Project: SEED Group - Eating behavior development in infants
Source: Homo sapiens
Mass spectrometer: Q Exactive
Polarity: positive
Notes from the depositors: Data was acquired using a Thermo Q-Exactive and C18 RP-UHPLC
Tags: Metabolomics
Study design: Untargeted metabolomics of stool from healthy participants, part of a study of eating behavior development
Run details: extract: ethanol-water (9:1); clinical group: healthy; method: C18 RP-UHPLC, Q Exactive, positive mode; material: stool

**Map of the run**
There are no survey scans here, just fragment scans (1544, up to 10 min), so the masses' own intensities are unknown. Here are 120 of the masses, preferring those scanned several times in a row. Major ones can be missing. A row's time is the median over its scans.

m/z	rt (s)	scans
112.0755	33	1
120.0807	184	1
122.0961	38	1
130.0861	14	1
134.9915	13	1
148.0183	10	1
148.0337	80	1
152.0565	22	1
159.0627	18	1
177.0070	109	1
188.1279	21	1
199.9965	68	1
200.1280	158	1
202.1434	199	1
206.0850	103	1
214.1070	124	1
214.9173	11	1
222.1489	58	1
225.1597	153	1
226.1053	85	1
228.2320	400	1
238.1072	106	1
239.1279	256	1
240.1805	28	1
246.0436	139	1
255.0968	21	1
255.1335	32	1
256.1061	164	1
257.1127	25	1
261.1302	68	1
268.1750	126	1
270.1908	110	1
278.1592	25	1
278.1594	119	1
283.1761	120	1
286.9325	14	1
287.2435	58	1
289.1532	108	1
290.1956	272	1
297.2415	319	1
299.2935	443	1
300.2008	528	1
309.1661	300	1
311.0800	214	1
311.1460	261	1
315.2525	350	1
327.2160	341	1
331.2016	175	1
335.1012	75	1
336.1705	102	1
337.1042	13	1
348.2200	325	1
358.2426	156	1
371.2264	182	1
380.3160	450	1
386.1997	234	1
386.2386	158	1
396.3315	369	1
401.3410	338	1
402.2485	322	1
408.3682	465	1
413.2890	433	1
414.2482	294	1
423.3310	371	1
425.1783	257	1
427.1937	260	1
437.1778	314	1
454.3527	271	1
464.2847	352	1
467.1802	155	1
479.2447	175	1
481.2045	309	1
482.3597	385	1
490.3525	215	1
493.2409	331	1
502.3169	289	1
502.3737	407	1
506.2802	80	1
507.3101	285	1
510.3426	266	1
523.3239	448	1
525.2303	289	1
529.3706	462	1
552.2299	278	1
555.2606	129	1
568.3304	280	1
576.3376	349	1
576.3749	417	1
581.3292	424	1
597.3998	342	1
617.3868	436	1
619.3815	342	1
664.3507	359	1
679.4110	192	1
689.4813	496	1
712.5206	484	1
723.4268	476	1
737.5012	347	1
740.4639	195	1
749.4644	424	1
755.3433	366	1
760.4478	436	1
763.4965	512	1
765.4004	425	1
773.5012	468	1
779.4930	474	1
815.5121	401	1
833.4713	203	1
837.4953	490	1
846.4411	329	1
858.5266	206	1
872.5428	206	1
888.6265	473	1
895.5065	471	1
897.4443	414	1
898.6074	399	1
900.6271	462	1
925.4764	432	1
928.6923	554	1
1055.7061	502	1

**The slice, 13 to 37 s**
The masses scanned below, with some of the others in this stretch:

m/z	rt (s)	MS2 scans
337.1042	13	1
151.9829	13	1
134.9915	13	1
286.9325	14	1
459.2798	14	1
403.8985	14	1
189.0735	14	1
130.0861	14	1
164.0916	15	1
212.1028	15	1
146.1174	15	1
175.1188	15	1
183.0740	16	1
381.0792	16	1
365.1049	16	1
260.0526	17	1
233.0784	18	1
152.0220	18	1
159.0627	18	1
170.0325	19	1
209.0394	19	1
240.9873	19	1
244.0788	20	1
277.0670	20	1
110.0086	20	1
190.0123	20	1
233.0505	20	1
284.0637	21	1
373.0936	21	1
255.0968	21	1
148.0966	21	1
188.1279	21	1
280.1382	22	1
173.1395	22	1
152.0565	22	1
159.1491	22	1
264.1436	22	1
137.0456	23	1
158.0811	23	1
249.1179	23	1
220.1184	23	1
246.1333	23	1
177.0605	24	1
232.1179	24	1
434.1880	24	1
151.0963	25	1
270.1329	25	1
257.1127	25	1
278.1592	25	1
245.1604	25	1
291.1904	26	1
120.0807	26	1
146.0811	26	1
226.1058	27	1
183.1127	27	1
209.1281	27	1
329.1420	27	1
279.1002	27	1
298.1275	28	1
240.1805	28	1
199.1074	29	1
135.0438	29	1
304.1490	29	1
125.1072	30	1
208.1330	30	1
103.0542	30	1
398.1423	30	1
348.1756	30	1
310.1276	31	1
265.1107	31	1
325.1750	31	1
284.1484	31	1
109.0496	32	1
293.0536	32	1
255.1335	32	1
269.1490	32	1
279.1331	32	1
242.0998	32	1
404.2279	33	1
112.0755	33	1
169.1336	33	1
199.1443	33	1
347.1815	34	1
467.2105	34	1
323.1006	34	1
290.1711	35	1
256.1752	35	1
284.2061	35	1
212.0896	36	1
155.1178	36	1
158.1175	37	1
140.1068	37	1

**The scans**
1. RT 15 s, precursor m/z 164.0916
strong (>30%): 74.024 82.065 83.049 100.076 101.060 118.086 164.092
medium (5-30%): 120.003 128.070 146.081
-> C6H14NO4+; most likely C6H13NO4 as [M+H]+. No structure assigned. Likely class: Carboxylic acids and derivatives.
Peaks: m/z 74.024 C2H4NO2+ (C4H10O2 lost) | m/z 82.065 C5H8N+ | m/z 83.049 C5H7O+ | m/z 100.076 C5H10NO+ (CH2O2 + H2O lost) | m/z 101.060 C5H9O2+ (CH5NO2 lost) | m/z 118.086 C5H12NO2+ (CH2O2 lost) | m/z 128.070 C6H10NO2+ (2 H2O lost) | m/z 146.081 C6H12NO3+ (H2O lost) | m/z 164.092 C6H14NO4+ precursor

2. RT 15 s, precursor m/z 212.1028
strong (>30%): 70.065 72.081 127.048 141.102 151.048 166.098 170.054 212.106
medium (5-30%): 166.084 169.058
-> C9H14N3O3+; most likely C9H13N3O3 as [M+H]+. No structure assigned.
Peaks: m/z 70.065 C4H8N+ | m/z 72.081 C4H10N+ | m/z 141.102 C7H13N2O+ (C2HNO2 lost) | m/z 166.098 C8H12N3O+ (CH2O2 lost)

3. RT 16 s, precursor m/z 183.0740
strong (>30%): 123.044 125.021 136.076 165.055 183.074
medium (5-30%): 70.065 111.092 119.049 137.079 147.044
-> The ion is C6H12N2NaO3+. This ion alone may not settle the call.

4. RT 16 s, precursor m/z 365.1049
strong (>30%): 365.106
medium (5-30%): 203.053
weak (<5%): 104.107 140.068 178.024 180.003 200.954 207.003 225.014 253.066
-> C12H22NaO11+; most likely C12H22O11 as [M+Na]+. No structure assigned. Likely class: Organooxygen compounds.
Peaks: m/z 203.053 C6H12NaO6+ | m/z 365.106 C12H22NaO11+ precursor

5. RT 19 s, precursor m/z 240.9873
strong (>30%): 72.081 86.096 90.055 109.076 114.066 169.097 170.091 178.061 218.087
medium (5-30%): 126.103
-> Formula: undetermined. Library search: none.

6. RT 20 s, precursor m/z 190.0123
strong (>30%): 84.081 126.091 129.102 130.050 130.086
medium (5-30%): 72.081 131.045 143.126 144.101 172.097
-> Best ion formula, uncertain: C5H5KN5O+. This ion alone may not settle the call. Some main peaks are unassigned, so the spectrum may be mixed.

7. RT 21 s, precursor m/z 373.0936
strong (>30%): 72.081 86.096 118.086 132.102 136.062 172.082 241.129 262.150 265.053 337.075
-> By mass alone: 136.062 C5H6N5+, 132.102 C6H14NO2+, 118.086 C5H12NO2+, 86.096 C5H12N+, 72.081 C4H10N+. Commonly read as 136.062 (protonated adenine), 86.096 (leucine or isoleucine immonium), though other structures fit. Formula: undetermined. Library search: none.

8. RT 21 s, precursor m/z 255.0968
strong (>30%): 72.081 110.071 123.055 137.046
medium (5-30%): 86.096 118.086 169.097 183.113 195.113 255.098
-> The ion is C11H15N2O5+.
Peaks: m/z 72.081 C4H10N+ | m/z 86.096 C5H12N+ | m/z 118.086 C5H12NO2+ | m/z 123.055 C6H7N2O+ | m/z 169.097 C8H13N2O2+ (C3H2O3 lost) | m/z 183.113 C9H15N2O2+ (C2O3 lost) | m/z 255.098 C11H15N2O5+ precursor

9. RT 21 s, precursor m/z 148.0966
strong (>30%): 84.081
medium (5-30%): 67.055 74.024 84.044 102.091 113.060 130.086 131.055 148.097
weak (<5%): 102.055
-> The ion is C6H14NO3+. Likely class: Carboxylic acids and derivatives.
Peaks: m/z 67.055 C5H7+ | m/z 74.024 C2H4NO2+ (C4H10O lost) | m/z 84.044 C4H6NO+ | m/z 84.081 C5H10N+ (CH2O2 + H2O lost) | m/z 102.055 C4H8NO2+ (C2H6O lost) | m/z 102.091 C5H12NO+ (CH2O2 lost) | m/z 113.060 C6H9O2+ (H2O + NH3 lost) | m/z 130.086 C6H12NO2+ (H2O lost) | m/z 148.097 C6H14NO3+ precursor

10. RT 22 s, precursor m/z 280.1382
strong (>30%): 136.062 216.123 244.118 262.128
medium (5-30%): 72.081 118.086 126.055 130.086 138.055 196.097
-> C11H22NO7+; most likely C11H21NO7 as [M+H]+. No structure assigned.
Structure candidates for C11H21NO7 [M+H]+, most likely first: 0.06 CC(C)C(NC(C=O)C(O)C(O)C(O)CO)C(=O)O | 0.04 N-(1-Deoxy-1-fructosyl)valine, CC(C)C(NCC1(O)OC(CO)C(O)C1O)C(=O)O | 0.90 not listed
Peaks: m/z 72.081 C4H10N+ | m/z 118.086 C5H12NO2+ | m/z 126.055 C6H8NO2+ | m/z 130.086 C6H12NO2+ | m/z 138.055 C7H8NO2+ | m/z 196.097 C10H14NO3+ | m/z 216.123 C10H18NO4+ (CH2O2 + H2O lost) | m/z 244.118 C11H18NO5+ (2 H2O lost) | m/z 262.128 C11H20NO6+ (H2O lost)

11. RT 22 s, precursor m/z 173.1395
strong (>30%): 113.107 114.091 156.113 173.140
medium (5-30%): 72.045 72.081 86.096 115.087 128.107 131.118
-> Acetylagmatine, C7H16N4O, [M+H]+, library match (level 2). SMILES CC(=O)NCCCCN=C(N)N.
Peaks: m/z 113.107 C6H13N2+ (CH4N2O lost) | m/z 114.091 C6H12NO+ (*CCCCNC(C)=O) | m/z 115.087 C5H11N2O+ (C2H6N2 lost) | m/z 131.118 C6H15N2O+ (CH2N2 lost) | m/z 156.113 C7H14N3O+ (NH3 lost) | m/z 173.140 C7H17N4O+ precursor

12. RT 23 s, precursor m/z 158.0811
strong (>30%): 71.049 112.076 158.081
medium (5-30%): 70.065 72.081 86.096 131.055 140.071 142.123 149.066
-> The ion is C7H12NO3+.
Peaks: m/z 70.065 C4H8N+ (C3H4O3 lost) | m/z 71.049 C4H7O+ (C3H5NO2 lost) | m/z 72.081 C4H10N+ (C3H2O3 lost) | m/z 86.096 C5H12N+ (C2O3 lost) | m/z 112.076 C6H10NO+ (CH2O2 lost) | m/z 140.071 C7H10NO2+ (H2O lost) | m/z 158.081 C7H12NO3+ precursor

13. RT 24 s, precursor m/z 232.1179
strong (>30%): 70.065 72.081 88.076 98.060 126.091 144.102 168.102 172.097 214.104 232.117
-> C10H18NO5+; most likely C10H17NO5 as [M+H]+. No structure assigned.
Peaks: m/z 70.065 C4H8N+ | m/z 72.081 C4H10N+ | m/z 88.076 C4H10NO+ | m/z 98.060 C5H8NO+ | m/z 126.091 C7H12NO+ | m/z 144.102 C7H14NO2+ (C3H4O3 lost) | m/z 168.102 C9H14NO2+ (CH2O2 + H2O lost) | m/z 172.097 C8H14NO3+ (C2H4O2 lost) | m/z 232.117 C10H18NO5+ precursor

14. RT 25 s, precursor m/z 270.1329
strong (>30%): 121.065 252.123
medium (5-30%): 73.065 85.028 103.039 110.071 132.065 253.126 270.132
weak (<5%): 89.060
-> C13H20NO5+; most likely C13H19NO5 as [M+H]+. No structure assigned.
Peaks: m/z 73.065 C4H9O+ | m/z 85.028 C4H5O2+ | m/z 89.060 C4H9O2+ | m/z 103.039 C4H7O3+ | m/z 121.065 C8H9O+ | m/z 132.065 C5H10NO3+ | m/z 252.123 C13H18NO4+ (H2O lost) | m/z 270.132 C13H20NO5+ precursor

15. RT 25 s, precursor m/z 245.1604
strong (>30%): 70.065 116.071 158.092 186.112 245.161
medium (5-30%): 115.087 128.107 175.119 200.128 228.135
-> [M+H]+ of C10H20N4O3. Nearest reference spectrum C4:0 N-Acyl Arginine, C(=O)(O)C(CCCN=C(N)N)NC(=O)CCC; the fit is partial, so an isomer is as likely.
Peaks: m/z 70.065 C4H8N+ | m/z 115.087 C5H11N2O+ | m/z 116.071 C5H10NO2+ | m/z 158.092 C6H12N3O2+ (C4H9NO lost) | m/z 175.119 C6H15N4O2+ (C4H6O lost) | m/z 186.112 C9H16NO3+ (CH5N3 lost) | m/z 228.135 C10H18N3O3+ (NH3 lost) | m/z 245.161 C10H21N4O3+ precursor

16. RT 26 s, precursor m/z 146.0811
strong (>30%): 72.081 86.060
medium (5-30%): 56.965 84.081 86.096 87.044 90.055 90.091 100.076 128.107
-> C6H12NO3+; most likely C6H11NO3 as [M+H]+. No structure assigned.
Peaks: m/z 72.081 C4H10N+ (C2H2O3 lost) | m/z 84.081 C5H10N+ (CH2O3 lost) | m/z 86.060 C4H8NO+ (C2H4O2 lost) | m/z 87.044 C4H7O2+ (C2H5NO lost) | m/z 90.055 C3H8NO2+ (C3H4O lost) | m/z 90.091 C4H12NO+ (C2O2 lost) | m/z 100.076 C5H10NO+ (CH2O2 lost)

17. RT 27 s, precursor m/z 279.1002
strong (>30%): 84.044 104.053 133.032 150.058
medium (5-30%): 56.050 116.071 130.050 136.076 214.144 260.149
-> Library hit: gamma-Glutamylmethionine; C10H18N2O5S; [M+H]+; C(CSC)C(N=C(O)CCC(N)C(=O)O)C(=O)O. A positional isomer or stereoisomer could give the same spectrum. Compound class: Organic acids and derivatives / Carboxylic acids and derivatives.
Peaks: m/z 56.050 C3H6N+ | m/z 84.044 C4H6NO+ | m/z 104.053 C4H10NS+ | m/z 130.050 C5H8NO3+ | m/z 133.032 C5H9O2S+ (*C(CCSC)C(=O)O) | m/z 150.058 C5H12NO2S+

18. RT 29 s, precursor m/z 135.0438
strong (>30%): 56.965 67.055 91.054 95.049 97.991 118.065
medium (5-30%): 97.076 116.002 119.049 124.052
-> Neutral losses: CO2 to 91.054. By mass alone: 95.049 C6H7O+, 91.054 C7H7+, 67.055 C5H7+. Commonly read as 91.054 (benzyl or tropylium), though other structures fit. Formula: undetermined. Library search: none.

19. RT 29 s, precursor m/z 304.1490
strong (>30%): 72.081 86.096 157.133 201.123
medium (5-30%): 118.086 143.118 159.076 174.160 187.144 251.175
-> C12H22N3O6+; most likely C12H21N3O6 as [M+H]+. No structure assigned. This scan alone may not settle the call.
Peaks: m/z 72.081 C4H10N+ | m/z 86.096 C5H12N+ | m/z 118.086 C5H12NO2+ | m/z 143.118 C7H15N2O+ | m/z 157.133 C8H17N2O+ | m/z 159.076 C6H11N2O3+ | m/z 174.160 C8H20N3O+ | m/z 187.144 C9H19N2O2+ | m/z 201.123 C9H17N2O3+

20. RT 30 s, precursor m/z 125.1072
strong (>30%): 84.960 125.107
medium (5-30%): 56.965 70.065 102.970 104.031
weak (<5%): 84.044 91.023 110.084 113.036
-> Best ion formula, uncertain: C7H13N2+.

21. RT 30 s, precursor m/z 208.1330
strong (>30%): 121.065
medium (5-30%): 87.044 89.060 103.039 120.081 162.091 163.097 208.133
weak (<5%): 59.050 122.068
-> The ion is C12H18NO2+.
Peaks: m/z 59.050 C3H7O+ | m/z 87.044 C4H7O2+ | m/z 120.081 C8H10N+ (C4H8O2 lost) | m/z 121.065 C8H9O+ (C4H9NO lost) | m/z 162.091 C10H12NO+ (C2H6O lost) | m/z 208.133 C12H18NO2+ precursor

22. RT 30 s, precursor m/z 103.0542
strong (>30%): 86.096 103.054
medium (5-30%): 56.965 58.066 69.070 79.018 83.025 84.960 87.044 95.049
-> Formula: undetermined. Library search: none.

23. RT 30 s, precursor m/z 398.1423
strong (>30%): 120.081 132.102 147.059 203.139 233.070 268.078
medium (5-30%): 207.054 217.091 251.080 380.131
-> Best ion formula, uncertain: C18H24NO9+. This scan alone may not settle the call.

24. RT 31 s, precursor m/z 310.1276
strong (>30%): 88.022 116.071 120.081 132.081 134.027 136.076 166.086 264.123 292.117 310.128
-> Best ion formula, uncertain: C15H20NO6+.
Peaks: m/z 116.071 C5H10NO2+ | m/z 120.081 C8H10N+ | m/z 132.081 C9H10N+ | m/z 136.076 C8H10NO+ | m/z 166.086 C9H12NO2+ | m/z 264.123 C14H18NO4+ (CH2O2 lost) | m/z 292.117 C15H18NO5+ (H2O lost) | m/z 310.128 C15H20NO6+ precursor

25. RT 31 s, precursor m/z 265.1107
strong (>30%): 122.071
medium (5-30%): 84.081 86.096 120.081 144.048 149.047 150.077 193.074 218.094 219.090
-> Best ion formula, uncertain: C12H17N4OS+. Likely class: Diazines.
Peaks: m/z 84.081 C5H10N+ | m/z 86.096 C5H12N+ | m/z 120.081 C8H10N+ | m/z 122.071 C6H8N3+ | m/z 144.048 C6H10NOS+

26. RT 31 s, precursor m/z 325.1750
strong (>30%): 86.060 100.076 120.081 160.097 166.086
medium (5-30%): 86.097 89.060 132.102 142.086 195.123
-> C16H25N2O5+; most likely C16H24N2O5 as [M+H]+. No structure assigned. This scan alone may not settle the call.
Peaks: m/z 86.060 C4H8NO+ | m/z 86.097 C5H12N+ | m/z 89.060 C4H9O2+ | m/z 100.076 C5H10NO+ | m/z 120.081 C8H10N+ | m/z 132.102 C6H14NO2+ | m/z 142.086 C7H12NO2+ | m/z 160.097 C7H14NO3+ | m/z 166.086 C9H12NO2+ | m/z 195.123 C8H19O5+

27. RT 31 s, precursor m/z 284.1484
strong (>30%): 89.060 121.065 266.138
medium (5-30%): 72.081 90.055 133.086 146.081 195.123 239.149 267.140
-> C14H22NO5+; most likely C14H21NO5 as [M+H]+. No structure assigned.
Peaks: m/z 72.081 C4H10N+ | m/z 89.060 C4H9O2+ | m/z 90.055 C3H8NO2+ | m/z 121.065 C8H9O+ | m/z 146.081 C6H12NO3+ | m/z 195.123 C8H19O5+ (C6H3N lost) | m/z 266.138 C14H20NO4+ (H2O lost)

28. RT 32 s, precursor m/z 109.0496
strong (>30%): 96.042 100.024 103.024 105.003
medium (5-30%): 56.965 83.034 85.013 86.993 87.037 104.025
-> Likely magnesium adduct ion: MgC5H9O+.

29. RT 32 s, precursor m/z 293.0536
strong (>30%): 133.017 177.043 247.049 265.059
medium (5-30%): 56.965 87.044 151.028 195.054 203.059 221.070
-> Likely calcium adduct ion: CaC9H17O8+.

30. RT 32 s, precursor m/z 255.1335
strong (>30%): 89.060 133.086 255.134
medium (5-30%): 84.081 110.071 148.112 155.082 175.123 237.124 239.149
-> C12H19N2O4+; most likely C12H18N2O4 as [M+H]+. No structure assigned.
Peaks: m/z 84.081 C5H10N+ | m/z 89.060 C4H9O2+ | m/z 148.112 C10H14N+ | m/z 155.082 C7H11N2O2+ | m/z 175.123 C11H15N2+ (CH4O4 lost) | m/z 237.124 C12H17N2O3+ (H2O lost) | m/z 255.134 C12H19N2O4+ precursor

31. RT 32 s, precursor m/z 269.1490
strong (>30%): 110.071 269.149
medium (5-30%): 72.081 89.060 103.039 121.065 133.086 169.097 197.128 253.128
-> Best ion formula, uncertain: C13H21N2O4+. This ion alone may not settle the call.
Peaks: m/z 72.081 C4H10N+ | m/z 89.060 C4H9O2+ | m/z 103.039 C4H7O3+ | m/z 121.065 C8H9O+ | m/z 169.097 C8H13N2O2+ | m/z 197.128 C10H17N2O2+ (C3H4O2 lost) | m/z 269.149 C13H21N2O4+ precursor

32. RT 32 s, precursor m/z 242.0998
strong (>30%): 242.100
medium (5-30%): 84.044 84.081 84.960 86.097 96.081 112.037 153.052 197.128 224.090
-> [M+Na]+ of C9H17NO5, probably pantothenic acid, CC(C)(CO)C(O)C(=O)NCCC(=O)O. This scan alone may not settle the call.
Structure candidates for C9H17NO5 [M+Na]+, most likely first: 0.73 pantothenic acid, CC(C)(CO)C(O)C(=O)NCCC(=O)O | 0.05 CC(C)(CO)C(O)C(=O)OCCC(N)=O | 0.04 3-[(2,4-dihydroxy-4-methylpentanoyl)amino]propanoic acid, CC(C)(O)CC(O)C(=O)NCCC(=O)O | 0.18 not listed
Peaks: m/z 84.044 C4H6NO+ | m/z 84.081 C5H10N+ | m/z 86.097 C5H12N+ | m/z 96.081 C6H10N+ | m/z 112.037 C3H7NNaO2+ | m/z 153.052 C6H10NaO3+ (C3H7NO2 lost) | m/z 224.090 C9H15NNaO4+ (H2O lost) | m/z 242.100 C9H17NNaO5+ precursor

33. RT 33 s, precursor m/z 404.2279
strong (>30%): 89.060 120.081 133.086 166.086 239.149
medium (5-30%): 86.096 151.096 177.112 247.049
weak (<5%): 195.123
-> Formula candidates: C19H34NO8+ 0.62. Assuming C19H34NO8+: fragments: 239.149 C10H23O6+, 195.123 C8H19O5+, 177.112 C8H17O4+, 166.086 C9H12NO2+, 151.096 C6H15O4+, 89.060 C4H9O2+. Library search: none.

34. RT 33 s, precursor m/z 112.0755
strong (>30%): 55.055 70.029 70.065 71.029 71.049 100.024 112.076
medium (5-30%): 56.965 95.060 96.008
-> The ion is C6H10NO+.

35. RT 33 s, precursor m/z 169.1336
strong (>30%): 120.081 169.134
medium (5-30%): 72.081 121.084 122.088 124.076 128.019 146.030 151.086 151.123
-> The ion is C9H17N2O+.

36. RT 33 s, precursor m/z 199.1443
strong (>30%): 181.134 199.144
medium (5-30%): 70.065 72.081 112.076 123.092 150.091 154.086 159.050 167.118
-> Best ion formula, uncertain: C10H19N2O2+.
Peaks: m/z 70.065 C4H8N+ | m/z 72.081 C4H10N+ | m/z 112.076 C6H10NO+ (C4H9NO lost) | m/z 123.092 C7H11N2+ (C3H8O2 lost) | m/z 150.091 C9H12NO+ | m/z 154.086 C8H12NO2+ (C2H7N lost) | m/z 167.118 C9H15N2O+ (CH4O lost) | m/z 181.134 C10H17N2O+ (H2O lost) | m/z 199.144 C10H19N2O2+ precursor

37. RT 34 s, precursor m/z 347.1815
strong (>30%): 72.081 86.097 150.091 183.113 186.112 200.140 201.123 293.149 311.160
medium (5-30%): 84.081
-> C15H27N2O7+; most likely C15H26N2O7 as [M+H]+. No structure assigned. This scan alone may not settle the call.
Peaks: m/z 72.081 C4H10N+ | m/z 84.081 C5H10N+ | m/z 86.097 C5H12N+ | m/z 150.091 C9H12NO+ | m/z 183.113 C9H15N2O2+ | m/z 186.112 C9H16NO3+ | m/z 201.123 C9H17N2O3+ | m/z 293.149 C15H21N2O4+ (3 H2O lost) | m/z 311.160 C15H23N2O5+ (2 H2O lost)

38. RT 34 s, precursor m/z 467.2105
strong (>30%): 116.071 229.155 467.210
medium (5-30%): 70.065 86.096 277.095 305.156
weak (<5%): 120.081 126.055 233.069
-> By mass alone: 116.071 C5H10NO2+, 86.096 C5H12N+, 70.065 C4H8N+. Commonly read as 86.096 (leucine or isoleucine immonium), 70.065 (proline immonium), though other structures fit. Formula: undetermined. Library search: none.

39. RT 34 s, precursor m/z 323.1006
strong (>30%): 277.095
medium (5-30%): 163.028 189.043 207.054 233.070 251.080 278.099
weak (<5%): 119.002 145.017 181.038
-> Likely metal adduct ion.

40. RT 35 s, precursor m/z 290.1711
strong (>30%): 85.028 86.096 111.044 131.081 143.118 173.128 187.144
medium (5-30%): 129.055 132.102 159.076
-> C12H24N3O5+; most likely C12H23N3O5 as [M+H]+. No structure assigned. This scan alone may not settle the call.
Peaks: m/z 85.028 C4H5O2+ | m/z 86.096 C5H12N+ | m/z 111.044 C6H7O2+ | m/z 129.055 C6H9O3+ | m/z 131.081 C5H11N2O2+ | m/z 132.102 C6H14NO2+ | m/z 143.118 C7H15N2O+ | m/z 159.076 C6H11N2O3+ | m/z 173.128 C8H17N2O2+ | m/z 187.144 C9H19N2O2+

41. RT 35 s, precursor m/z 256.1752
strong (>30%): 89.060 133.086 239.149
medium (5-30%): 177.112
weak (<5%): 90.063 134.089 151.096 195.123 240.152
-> Likely pentaethylene glycol, OCCOCCOCCOCCOCCO or a close isomer (C10H22O6, [M+NH4]+). Likely class: Organooxygen compounds.
Structure candidates for C10H22O6 [M+NH4]+, most likely first: 0.46 pentaethylene glycol, OCCOCCOCCOCCOCCO | 0.54 not listed
Peaks: m/z 89.060 C4H9O2+ | m/z 151.096 C6H15O4+ | m/z 177.112 C8H17O4+ | m/z 239.149 C10H23O6+ (NH3 lost)

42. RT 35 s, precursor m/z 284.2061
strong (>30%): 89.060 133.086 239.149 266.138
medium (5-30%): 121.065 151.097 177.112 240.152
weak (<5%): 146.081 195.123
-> [M+NH4]+ of C12H26O6; best candidate, uncertain: 3,6,9,12,15-Pentaoxaheptadecan-1-ol, CCOCCOCCOCCOCCOCCO. Likely class: Organooxygen compounds.
Structure candidates for C12H26O6 [M+NH4]+, most likely first: 0.53 3,6,9,12,15-Pentaoxaheptadecan-1-ol, CCOCCOCCOCCOCCOCCO | 0.47 not listed
Peaks: m/z 89.060 C4H9O2+ | m/z 121.065 C8H9O+ | m/z 151.097 C6H15O4+ | m/z 195.123 C8H19O5+ (C4H11NO lost) | m/z 239.149 C10H23O6+ (C2H7N lost)

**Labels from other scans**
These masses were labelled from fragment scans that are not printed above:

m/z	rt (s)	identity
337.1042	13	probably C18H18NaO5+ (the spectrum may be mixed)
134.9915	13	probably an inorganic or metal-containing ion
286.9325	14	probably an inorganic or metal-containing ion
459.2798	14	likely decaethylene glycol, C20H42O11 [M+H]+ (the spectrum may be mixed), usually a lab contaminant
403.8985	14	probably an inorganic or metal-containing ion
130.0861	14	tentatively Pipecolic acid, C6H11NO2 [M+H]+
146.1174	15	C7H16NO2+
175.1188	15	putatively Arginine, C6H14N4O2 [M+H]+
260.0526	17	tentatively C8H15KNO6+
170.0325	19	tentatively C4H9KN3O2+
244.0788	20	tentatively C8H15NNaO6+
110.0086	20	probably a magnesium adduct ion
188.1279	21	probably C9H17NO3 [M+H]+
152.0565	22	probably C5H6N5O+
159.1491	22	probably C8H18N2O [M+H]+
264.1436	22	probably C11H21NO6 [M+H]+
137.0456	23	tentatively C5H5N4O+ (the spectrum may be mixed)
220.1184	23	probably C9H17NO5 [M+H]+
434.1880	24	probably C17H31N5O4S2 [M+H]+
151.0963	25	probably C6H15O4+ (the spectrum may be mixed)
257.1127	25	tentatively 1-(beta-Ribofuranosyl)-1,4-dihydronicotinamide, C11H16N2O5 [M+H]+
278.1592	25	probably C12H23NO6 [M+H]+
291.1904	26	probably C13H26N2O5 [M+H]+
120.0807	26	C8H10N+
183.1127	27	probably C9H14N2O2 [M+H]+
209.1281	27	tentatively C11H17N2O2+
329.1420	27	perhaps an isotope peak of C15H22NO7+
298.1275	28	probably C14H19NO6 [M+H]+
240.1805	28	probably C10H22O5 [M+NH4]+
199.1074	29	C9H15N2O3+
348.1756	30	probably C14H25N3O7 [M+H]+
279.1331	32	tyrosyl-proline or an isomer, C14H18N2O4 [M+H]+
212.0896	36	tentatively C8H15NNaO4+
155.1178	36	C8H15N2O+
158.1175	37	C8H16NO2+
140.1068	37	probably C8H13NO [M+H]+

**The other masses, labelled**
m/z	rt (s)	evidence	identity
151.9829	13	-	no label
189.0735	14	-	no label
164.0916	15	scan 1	probably C6H13NO4 [M+H]+
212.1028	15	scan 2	probably C9H13N3O3 [M+H]+
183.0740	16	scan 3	probably C6H12N2NaO3+
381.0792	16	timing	probably [M+K]+ of the molecule that gives 365.1049 (C12H22O11)
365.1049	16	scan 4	probably C12H22O11 [M+Na]+
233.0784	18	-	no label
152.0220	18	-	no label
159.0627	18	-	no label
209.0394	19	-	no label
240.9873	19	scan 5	no label
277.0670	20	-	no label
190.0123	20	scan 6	tentatively C5H5KN5O+ (the spectrum may be mixed)
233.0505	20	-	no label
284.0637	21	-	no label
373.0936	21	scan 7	no label
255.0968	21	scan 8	C11H15N2O5+
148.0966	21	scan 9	C6H14NO3+
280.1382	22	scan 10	probably C11H21NO7 [M+H]+
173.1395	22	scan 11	putatively Acetylagmatine, C7H16N4O [M+H]+
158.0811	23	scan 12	C7H12NO3+
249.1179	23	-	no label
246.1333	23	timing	probably [M+H-H2O]+ of the molecule that gives 264.1436 (C11H21NO6)
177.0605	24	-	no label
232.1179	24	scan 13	probably C10H17NO5 [M+H]+
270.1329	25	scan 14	probably C13H19NO5 [M+H]+
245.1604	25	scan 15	tentatively C4:0 N-Acyl Arginine or an isomer, C10H20N4O3 [M+H]+
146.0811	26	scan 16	probably C6H11NO3 [M+H]+
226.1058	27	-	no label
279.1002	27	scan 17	putatively gamma-Glutamylmethionine, C10H18N2O5S [M+H]+
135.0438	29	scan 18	no label
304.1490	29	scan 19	probably C12H21N3O6 [M+H]+
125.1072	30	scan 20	tentatively C7H13N2+
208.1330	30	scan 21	C12H18NO2+
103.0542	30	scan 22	no label
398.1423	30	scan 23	tentatively C18H24NO9+
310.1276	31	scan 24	tentatively C15H20NO6+
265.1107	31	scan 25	tentatively C12H17N4OS+
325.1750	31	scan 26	probably C16H24N2O5 [M+H]+
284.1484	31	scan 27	probably C14H21NO5 [M+H]+
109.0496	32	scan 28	probably a magnesium adduct ion
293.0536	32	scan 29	probably a calcium adduct ion
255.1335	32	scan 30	probably C12H18N2O4 [M+H]+
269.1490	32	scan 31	tentatively C13H21N2O4+
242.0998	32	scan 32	likely pantothenic acid, C9H17NO5 [M+Na]+
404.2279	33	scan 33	no label
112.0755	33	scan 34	probably C6H10NO+
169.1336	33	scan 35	probably C9H17N2O+
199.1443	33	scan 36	tentatively C10H19N2O2+
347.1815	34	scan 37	probably C15H26N2O7 [M+H]+
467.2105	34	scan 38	no label
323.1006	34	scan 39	probably a metal adduct ion
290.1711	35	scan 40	probably C12H23N3O5 [M+H]+
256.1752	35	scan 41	likely pentaethylene glycol or an isomer, C10H22O6 [M+NH4]+, usually a lab contaminant
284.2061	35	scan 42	tentatively 3,6,9,12,15-Pentaoxaheptadecan-1-ol, C12H26O6 [M+NH4]+, usually a lab contaminant

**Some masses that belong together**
- At 16 s, 2 masses probably come from one molecule, C12H22O11: 365.1049 [M+Na]+ and 381.0792 [M+K]+.
- At 22 s, 2 masses probably come from one molecule, C11H21NO6: 264.1436 [M+H]+ and 246.1333 [M+H-H2O]+.